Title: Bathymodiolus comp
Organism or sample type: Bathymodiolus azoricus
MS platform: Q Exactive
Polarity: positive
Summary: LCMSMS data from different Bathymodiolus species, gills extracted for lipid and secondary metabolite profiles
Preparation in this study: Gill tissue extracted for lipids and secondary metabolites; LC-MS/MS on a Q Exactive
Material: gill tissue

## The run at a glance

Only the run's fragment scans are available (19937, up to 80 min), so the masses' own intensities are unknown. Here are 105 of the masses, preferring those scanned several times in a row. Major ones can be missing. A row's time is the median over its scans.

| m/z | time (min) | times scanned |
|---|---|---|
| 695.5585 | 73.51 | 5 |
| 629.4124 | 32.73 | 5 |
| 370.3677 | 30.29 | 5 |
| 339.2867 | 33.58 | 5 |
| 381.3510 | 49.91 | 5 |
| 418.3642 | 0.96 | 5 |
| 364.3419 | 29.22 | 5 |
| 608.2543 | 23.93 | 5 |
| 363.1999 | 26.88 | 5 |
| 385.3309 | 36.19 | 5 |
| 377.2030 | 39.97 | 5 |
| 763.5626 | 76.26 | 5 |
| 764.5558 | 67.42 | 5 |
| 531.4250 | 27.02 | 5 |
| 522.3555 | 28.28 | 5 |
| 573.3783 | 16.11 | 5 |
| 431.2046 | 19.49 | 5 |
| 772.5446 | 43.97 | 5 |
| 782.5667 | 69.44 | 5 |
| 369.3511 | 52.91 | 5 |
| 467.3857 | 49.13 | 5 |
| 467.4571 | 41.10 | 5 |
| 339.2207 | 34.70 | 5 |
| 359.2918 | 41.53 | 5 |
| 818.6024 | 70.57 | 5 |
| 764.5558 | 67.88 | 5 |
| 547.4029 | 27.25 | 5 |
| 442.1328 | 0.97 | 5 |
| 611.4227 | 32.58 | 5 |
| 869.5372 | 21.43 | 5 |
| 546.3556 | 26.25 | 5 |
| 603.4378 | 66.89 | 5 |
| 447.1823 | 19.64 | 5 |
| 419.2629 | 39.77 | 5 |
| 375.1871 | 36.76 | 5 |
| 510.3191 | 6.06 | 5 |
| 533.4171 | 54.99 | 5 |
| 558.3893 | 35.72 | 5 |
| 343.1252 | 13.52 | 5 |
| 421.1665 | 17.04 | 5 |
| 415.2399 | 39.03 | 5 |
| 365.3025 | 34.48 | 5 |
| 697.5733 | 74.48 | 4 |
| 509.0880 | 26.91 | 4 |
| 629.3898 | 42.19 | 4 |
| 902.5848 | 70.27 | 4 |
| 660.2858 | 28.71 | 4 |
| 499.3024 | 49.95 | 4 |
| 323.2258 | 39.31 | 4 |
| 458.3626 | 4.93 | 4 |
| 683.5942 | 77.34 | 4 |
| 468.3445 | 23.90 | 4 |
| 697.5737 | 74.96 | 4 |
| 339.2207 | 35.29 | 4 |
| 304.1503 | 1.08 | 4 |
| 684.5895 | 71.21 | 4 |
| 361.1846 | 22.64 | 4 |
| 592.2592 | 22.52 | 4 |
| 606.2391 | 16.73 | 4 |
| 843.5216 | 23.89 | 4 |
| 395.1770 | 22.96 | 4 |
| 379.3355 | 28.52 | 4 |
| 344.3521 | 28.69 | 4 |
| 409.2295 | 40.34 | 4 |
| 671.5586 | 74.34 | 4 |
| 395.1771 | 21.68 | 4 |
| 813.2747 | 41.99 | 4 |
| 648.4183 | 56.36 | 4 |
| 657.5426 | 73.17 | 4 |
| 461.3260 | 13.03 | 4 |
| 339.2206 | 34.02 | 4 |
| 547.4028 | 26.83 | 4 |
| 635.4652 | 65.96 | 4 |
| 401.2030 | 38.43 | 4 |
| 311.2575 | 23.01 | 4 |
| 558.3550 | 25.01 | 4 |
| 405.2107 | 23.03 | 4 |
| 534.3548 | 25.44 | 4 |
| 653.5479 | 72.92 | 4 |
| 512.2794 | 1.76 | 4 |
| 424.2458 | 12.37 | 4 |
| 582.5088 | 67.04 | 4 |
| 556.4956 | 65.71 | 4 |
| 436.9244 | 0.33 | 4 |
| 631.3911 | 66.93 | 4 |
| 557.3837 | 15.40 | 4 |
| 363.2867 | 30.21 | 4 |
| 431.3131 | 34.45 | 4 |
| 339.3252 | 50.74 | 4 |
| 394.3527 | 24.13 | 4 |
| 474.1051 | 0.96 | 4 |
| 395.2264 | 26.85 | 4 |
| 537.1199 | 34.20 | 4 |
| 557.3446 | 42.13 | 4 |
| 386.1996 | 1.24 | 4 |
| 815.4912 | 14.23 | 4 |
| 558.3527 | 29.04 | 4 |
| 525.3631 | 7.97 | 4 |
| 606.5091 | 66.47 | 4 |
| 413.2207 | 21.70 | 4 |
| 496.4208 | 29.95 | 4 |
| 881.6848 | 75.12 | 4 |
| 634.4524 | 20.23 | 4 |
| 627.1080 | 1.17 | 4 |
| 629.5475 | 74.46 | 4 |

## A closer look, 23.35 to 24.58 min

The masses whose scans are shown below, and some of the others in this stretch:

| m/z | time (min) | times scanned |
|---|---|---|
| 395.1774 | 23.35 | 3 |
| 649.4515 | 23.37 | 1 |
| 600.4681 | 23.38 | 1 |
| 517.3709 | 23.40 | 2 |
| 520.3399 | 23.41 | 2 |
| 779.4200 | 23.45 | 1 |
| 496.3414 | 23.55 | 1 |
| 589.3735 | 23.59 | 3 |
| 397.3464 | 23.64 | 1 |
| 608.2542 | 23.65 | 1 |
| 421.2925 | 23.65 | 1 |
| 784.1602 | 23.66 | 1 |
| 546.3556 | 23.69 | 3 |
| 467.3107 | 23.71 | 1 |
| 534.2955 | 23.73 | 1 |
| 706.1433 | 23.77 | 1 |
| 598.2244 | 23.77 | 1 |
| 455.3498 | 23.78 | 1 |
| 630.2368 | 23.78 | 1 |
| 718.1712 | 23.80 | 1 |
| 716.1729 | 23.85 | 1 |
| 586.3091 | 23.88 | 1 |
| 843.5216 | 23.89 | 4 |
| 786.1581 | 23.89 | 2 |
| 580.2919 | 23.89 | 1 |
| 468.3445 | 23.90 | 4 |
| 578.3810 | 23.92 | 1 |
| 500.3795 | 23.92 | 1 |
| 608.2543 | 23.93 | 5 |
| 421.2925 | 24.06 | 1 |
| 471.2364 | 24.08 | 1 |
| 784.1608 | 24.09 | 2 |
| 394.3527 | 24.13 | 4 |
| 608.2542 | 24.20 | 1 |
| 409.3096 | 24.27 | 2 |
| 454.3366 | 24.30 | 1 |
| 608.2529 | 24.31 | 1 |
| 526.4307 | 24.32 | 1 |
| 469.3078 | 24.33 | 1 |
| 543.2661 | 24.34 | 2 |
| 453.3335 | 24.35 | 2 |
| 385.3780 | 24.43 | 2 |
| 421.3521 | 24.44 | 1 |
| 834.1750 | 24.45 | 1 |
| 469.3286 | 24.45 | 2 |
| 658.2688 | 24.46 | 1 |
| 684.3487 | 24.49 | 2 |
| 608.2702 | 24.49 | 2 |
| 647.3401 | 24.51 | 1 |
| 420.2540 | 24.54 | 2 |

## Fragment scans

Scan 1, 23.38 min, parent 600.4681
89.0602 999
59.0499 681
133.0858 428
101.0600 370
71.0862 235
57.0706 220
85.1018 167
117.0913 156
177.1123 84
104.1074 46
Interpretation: Polidocanol, CCCCCCCCCCCCOCCOCCOCCOCCOCCOCCOCCOCCOCCO or a close isomer (C30H62O10, [M+NH4]+). Confidence 0.99. Class: Organooxygen compounds.
Candidates for C30H62O10 [M+NH4]+, with the chance of each:
- 0.40 Polidocanol, CCCCCCCCCCCCOCCOCCOCCOCCOCCOCCOCCOCCOCCO
- 0.34 CCCCCCCCCCOCC(C)OCC(C)OCCOCCOCCOCCOCCOCCOCCO
- 0.26 other
Assigned peaks:
- 177.1123 C8H17O4+
- 133.0858 C6H13O3+
- 117.0913 C6H13O2+
- 101.0600 C5H9O2+
- 89.0602 C4H9O2+
- 85.1018 C6H13+
- 71.0862 C5H11+
- 59.0499 C3H7O+
- 57.0706 C4H9+

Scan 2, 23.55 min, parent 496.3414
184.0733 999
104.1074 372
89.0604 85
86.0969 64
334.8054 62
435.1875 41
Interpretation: LPC 16:0, C24H50NO7P, [M+H]+; lysophosphatidylcholine by its class-specific fragments.
Assigned peaks:
- 184.0733 C5H15NO4P+
- 104.1074 C5H14NO+
- 86.0969 C5H12N+

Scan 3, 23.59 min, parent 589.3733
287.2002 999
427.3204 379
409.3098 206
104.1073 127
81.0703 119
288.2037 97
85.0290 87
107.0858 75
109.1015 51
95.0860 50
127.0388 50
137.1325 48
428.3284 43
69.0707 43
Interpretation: Ion C34H53O8+, likely [M+H]+ of C34H52O8; structure open.

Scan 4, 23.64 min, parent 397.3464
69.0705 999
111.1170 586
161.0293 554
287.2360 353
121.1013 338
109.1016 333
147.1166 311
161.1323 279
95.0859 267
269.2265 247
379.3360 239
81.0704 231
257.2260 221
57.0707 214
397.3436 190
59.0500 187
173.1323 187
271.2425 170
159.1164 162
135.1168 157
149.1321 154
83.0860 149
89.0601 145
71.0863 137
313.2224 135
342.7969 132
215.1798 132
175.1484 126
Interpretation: Composition C28H45O+; not identified further. Confidence 1.00. Class: Steroids and steroid derivatives.
Assigned peaks:
- 397.3436 C28H45O+ (precursor)
- 379.3360 C28H43+ loss of H2O
- 271.2425 C20H31+
- 269.2265 C20H29+
- 215.1798 C16H23+
- 175.1484 C13H19+
- 173.1323 C13H17+
- 161.1323 C12H17+
- 159.1164 C12H15+
- 149.1321 C11H17+
- 147.1166 C11H15+
- 135.1168 C10H15+
- 121.1013 C9H13+
- 111.1170 C8H15+
- 109.1016 C8H13+
- 95.0859 C7H11+
- 83.0860 C6H11+
- 81.0704 C6H9+
- 71.0863 C5H11+
- 69.0705 C5H9+
- 59.0500 C3H7O+
- 57.0707 C4H9+

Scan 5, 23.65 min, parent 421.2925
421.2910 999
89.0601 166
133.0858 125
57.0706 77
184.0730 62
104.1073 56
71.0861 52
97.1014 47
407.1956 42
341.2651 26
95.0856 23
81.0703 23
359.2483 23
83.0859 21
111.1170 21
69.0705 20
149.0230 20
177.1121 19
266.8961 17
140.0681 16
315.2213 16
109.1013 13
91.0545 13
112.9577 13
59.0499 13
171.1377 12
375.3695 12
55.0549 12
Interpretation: Low-mass fragments fit 111.1170 C8H15+, 109.1013 C8H13+, 104.1073 C5H14NO+, 97.1014 C7H13+, 95.0856 C7H11+, 91.0545 C7H7+, 89.0601 C4H9O2+, 83.0859 C6H11+, 81.0703 C6H9+, 71.0861 C5H11+, 69.0705 C5H9+, 59.0499 C3H7O+, 57.0706 C4H9+, 55.0549 C4H7+. Possible markers: 104.1073 (choline), 89.0601 (polyethylene glycol unit).

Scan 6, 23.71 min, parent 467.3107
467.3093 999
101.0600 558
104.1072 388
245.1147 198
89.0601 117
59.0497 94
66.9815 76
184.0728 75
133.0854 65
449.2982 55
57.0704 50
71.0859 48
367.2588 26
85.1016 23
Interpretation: Tentative formulas, best first: C25H43N2O6+ 0.88. Top candidate: [M+H]+ of C25H42N2O6. Assuming C25H43N2O6+: peaks explained: 367.2588 C20H35N2O4+, 245.1147 C10H17N2O5+, 104.1072 C5H14NO+, 101.0600 C5H9O2+, 85.1016 C6H13+, 71.0859 C5H11+, 59.0497 C3H7O+, 57.0704 C4H9+.

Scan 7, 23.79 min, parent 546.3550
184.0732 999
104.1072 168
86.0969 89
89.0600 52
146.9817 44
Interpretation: Likely the lipid LPC 20:3 (C28H52NO7P, [M+H]+). Confidence 0.70.
Assigned peaks:
- 184.0732 C5H15NO4P+
- 104.1072 C5H14NO+
- 86.0969 C5H12N+

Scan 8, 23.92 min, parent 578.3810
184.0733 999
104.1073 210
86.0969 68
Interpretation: Ion C29H57NO8P+, likely [M+H]+ of C29H56NO8P; structure open. Confidence 0.79. Class: Glycerophospholipids.
Assigned peaks:
- 184.0733 C5H15NO4P+
- 104.1073 C5H14NO+
- 86.0969 C5H12N+

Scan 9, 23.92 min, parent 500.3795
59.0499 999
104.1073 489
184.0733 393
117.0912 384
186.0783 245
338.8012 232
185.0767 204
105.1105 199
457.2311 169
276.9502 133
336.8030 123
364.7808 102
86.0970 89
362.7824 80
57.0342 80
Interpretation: Low-mass fragments fit 117.0912 C6H13O2+, 104.1073 C5H14NO+, 86.0970 C5H12N+, 59.0499 C3H7O+, 57.0342 C3H5O+. Possible markers: 104.1073 (choline).

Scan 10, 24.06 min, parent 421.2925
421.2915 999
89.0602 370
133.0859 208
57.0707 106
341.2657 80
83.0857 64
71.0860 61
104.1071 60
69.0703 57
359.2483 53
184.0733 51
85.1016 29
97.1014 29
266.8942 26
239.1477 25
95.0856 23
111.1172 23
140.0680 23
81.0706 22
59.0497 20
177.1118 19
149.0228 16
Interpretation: Ion formula probably C23H42NaO5+. Confidence 0.76.
Assigned peaks:
- 421.2915 C23H42NaO5+ (precursor)
- 111.1172 C8H15+
- 97.1014 C7H13+
- 95.0856 C7H11+
- 85.1016 C6H13+
- 83.0857 C6H11+
- 81.0706 C6H9+
- 71.0860 C5H11+
- 69.0703 C5H9+
- 59.0497 C3H7O+
- 57.0707 C4H9+

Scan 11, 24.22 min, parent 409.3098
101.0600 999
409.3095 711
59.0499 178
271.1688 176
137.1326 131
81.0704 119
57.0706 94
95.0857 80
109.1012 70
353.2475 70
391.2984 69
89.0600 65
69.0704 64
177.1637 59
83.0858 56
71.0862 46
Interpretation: Ion formula probably C28H41O2+. Confidence 0.59.
Assigned peaks:
- 409.3095 C28H41O2+ (precursor)
- 353.2475 C24H33O2+ loss of C4H8
- 177.1637 C13H21+
- 137.1326 C10H17+
- 109.1012 C8H13+
- 101.0600 C5H9O2+
- 95.0857 C7H11+
- 83.0858 C6H11+
- 81.0704 C6H9+
- 71.0862 C5H11+
- 69.0704 C5H9+
- 59.0499 C3H7O+
- 57.0706 C4H9+

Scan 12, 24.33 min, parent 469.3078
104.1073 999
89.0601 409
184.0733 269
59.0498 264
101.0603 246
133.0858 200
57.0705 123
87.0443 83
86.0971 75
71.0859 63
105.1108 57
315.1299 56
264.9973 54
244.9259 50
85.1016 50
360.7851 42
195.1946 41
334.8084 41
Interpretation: Low-mass fragments fit 104.1073 C5H14NO+, 101.0603 C5H9O2+, 89.0601 C4H9O2+, 87.0443 C4H7O2+, 86.0971 C5H12N+, 85.1016 C6H13+, 71.0859 C5H11+, 59.0498 C3H7O+, 57.0705 C4H9+. Possible markers: 104.1073 (choline), 89.0601 (polyethylene glycol unit).

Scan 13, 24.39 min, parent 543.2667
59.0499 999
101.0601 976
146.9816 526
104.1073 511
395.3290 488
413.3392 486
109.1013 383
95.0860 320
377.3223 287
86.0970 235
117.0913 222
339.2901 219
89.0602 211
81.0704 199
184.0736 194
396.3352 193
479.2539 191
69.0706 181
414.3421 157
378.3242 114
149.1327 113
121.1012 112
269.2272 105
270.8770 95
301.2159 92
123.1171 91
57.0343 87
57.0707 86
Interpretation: Low-mass fragments fit 149.1327 C11H17+, 123.1171 C9H15+, 121.1012 C9H13+, 117.0913 C6H13O2+, 109.1013 C8H13+, 104.1073 C5H14NO+, 101.0601 C5H9O2+, 95.0860 C7H11+, 89.0602 C4H9O2+, 86.0970 C5H12N+, 81.0704 C6H9+, 69.0706 C5H9+, 59.0499 C3H7O+. Possible markers: 104.1073 (choline), 89.0602 (polyethylene glycol unit).

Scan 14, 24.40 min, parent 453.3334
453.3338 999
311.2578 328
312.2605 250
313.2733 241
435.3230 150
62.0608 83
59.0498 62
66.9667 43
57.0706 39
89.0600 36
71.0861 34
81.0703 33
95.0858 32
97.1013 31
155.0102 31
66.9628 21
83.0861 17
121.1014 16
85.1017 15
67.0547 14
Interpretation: Low-mass fragments fit 97.1013 C7H13+, 95.0858 C7H11+, 89.0600 C4H9O2+, 83.0861 C6H11+, 81.0703 C6H9+, 71.0861 C5H11+, 62.0608 C2H8NO+, 59.0498 C3H7O+, 57.0706 C4H9+.

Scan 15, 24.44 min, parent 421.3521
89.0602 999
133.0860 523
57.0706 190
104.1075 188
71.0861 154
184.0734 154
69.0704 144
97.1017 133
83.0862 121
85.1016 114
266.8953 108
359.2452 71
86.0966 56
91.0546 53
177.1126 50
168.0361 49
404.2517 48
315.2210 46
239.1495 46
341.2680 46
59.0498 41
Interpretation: Ion C23H49O6+, likely [M+H]+ of C23H48O6; structure open. Confidence 0.96. Class: Organooxygen compounds.
Assigned peaks:
- 239.1495 C10H23O6+
- 97.1017 C7H13+
- 91.0546 C7H7+
- 85.1016 C6H13+
- 83.0862 C6H11+
- 71.0861 C5H11+
- 69.0704 C5H9+
- 59.0498 C3H7O+
- 57.0706 C4H9+

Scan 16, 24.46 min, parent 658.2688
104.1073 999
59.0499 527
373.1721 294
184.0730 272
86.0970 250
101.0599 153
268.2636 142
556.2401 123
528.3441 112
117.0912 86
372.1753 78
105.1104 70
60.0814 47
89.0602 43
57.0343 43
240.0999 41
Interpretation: Low-mass fragments fit 117.0912 C6H13O2+, 104.1073 C5H14NO+, 101.0599 C5H9O2+, 86.0970 C5H12N+, 59.0499 C3H7O+. Possible markers: 104.1073 (choline). Tentative formulas, best first: C34H44NO10S+ 0.11.

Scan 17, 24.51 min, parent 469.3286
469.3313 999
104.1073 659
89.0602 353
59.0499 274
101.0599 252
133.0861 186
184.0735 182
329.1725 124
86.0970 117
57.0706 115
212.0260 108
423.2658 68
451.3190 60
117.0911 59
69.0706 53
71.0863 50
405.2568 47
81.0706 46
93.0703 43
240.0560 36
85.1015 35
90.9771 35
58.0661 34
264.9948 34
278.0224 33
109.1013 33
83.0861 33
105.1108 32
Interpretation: Low-mass fragments fit 133.0861 C6H13O3+, 117.0911 C6H13O2+, 104.1073 C5H14NO+, 101.0599 C5H9O2+, 93.0703 C7H9+, 89.0602 C4H9O2+, 86.0970 C5H12N+, 85.1015 C6H13+, 81.0706 C6H9+, 71.0863 C5H11+, 69.0706 C5H9+, 59.0499 C3H7O+, 57.0706 C4H9+. Possible markers: 133.0861 (polyethylene glycol unit), 104.1073 (choline), 89.0602 (polyethylene glycol unit). Tentative formulas, best first: C25H45N2O6+ 0.24.

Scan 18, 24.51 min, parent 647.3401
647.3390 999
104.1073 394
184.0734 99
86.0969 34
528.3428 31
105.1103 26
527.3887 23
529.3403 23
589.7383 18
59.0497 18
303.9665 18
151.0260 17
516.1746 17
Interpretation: Low-mass fragments fit 104.1073 C5H14NO+, 86.0969 C5H12N+. Possible markers: 104.1073 (choline).

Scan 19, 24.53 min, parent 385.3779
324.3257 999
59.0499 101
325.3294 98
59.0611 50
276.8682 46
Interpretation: Ion formula probably C23H49N2O2+.

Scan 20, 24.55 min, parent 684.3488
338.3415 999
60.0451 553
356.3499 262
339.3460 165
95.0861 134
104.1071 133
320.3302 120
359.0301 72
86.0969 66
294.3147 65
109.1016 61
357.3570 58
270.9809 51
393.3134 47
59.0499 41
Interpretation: Low-mass fragments fit 109.1016 C8H13+, 104.1071 C5H14NO+, 95.0861 C7H11+, 86.0969 C5H12N+, 60.0451 C2H6NO+.

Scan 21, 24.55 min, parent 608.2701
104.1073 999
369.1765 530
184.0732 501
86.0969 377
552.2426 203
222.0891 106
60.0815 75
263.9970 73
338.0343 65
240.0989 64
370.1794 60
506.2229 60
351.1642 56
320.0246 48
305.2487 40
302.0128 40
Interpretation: Low-mass fragments fit 104.1073 C5H14NO+, 86.0969 C5H12N+, 60.0815 C3H10N+. Possible markers: 104.1073 (choline).

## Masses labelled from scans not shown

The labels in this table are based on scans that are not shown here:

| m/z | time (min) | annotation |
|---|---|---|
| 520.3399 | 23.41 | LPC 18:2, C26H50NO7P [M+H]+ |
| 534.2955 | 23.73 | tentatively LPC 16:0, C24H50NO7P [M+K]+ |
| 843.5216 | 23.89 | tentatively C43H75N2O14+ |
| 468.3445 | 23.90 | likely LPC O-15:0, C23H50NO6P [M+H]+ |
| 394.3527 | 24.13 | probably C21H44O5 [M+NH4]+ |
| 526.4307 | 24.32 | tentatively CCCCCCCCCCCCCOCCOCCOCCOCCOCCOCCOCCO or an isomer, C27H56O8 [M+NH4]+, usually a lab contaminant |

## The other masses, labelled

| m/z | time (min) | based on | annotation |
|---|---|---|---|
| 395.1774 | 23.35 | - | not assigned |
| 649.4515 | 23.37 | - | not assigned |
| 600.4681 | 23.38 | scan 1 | Polidocanol or an isomer, C30H62O10 [M+NH4]+, usually a lab contaminant |
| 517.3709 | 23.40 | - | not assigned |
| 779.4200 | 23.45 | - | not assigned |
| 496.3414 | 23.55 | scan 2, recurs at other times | LPC 16:0, C24H50NO7P [M+H]+ (perhaps background, or a peak's tail) |
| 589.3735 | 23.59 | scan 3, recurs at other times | probably C34H52O8 [M+H]+ (perhaps background, or a peak's tail) |
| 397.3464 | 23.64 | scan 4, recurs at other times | C28H45O+ (perhaps background, or a peak's tail) |
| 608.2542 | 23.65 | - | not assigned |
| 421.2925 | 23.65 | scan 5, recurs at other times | not assigned (perhaps background, or a peak's tail) |
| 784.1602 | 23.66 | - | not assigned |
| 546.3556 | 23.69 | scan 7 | likely LPC 20:3, C28H52NO7P [M+H]+ |
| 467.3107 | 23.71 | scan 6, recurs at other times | not assigned (perhaps background, or a peak's tail) |
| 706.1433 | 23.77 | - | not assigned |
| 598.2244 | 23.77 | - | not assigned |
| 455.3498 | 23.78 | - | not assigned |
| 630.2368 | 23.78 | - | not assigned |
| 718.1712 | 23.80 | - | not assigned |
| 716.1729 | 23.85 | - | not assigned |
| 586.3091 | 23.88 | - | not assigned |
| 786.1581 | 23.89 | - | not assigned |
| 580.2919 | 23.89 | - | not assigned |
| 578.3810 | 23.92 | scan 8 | probably C29H56NO8P [M+H]+ |
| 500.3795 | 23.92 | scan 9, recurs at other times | not assigned (perhaps background, or a peak's tail) |
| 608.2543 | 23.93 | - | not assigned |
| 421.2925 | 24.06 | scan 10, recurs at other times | tentatively C23H42NaO5+ (perhaps background, or a peak's tail) |
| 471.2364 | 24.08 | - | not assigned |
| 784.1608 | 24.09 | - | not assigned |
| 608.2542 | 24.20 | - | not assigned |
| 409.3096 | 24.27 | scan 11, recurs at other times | tentatively C28H41O2+ (perhaps background, or a peak's tail) |
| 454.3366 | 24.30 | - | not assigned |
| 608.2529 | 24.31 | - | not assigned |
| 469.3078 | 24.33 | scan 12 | not assigned |
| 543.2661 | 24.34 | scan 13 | not assigned |
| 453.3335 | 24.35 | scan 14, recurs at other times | not assigned (perhaps background, or a peak's tail) |
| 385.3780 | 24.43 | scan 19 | tentatively C23H49N2O2+ |
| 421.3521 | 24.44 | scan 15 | probably C23H48O6 [M+H]+ |
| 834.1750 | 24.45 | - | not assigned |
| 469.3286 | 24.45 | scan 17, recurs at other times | not assigned (perhaps background, or a peak's tail) |
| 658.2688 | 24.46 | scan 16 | not assigned |
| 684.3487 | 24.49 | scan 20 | not assigned |
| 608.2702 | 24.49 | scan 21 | not assigned |
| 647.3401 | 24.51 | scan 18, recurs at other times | not assigned (perhaps background, or a peak's tail) |
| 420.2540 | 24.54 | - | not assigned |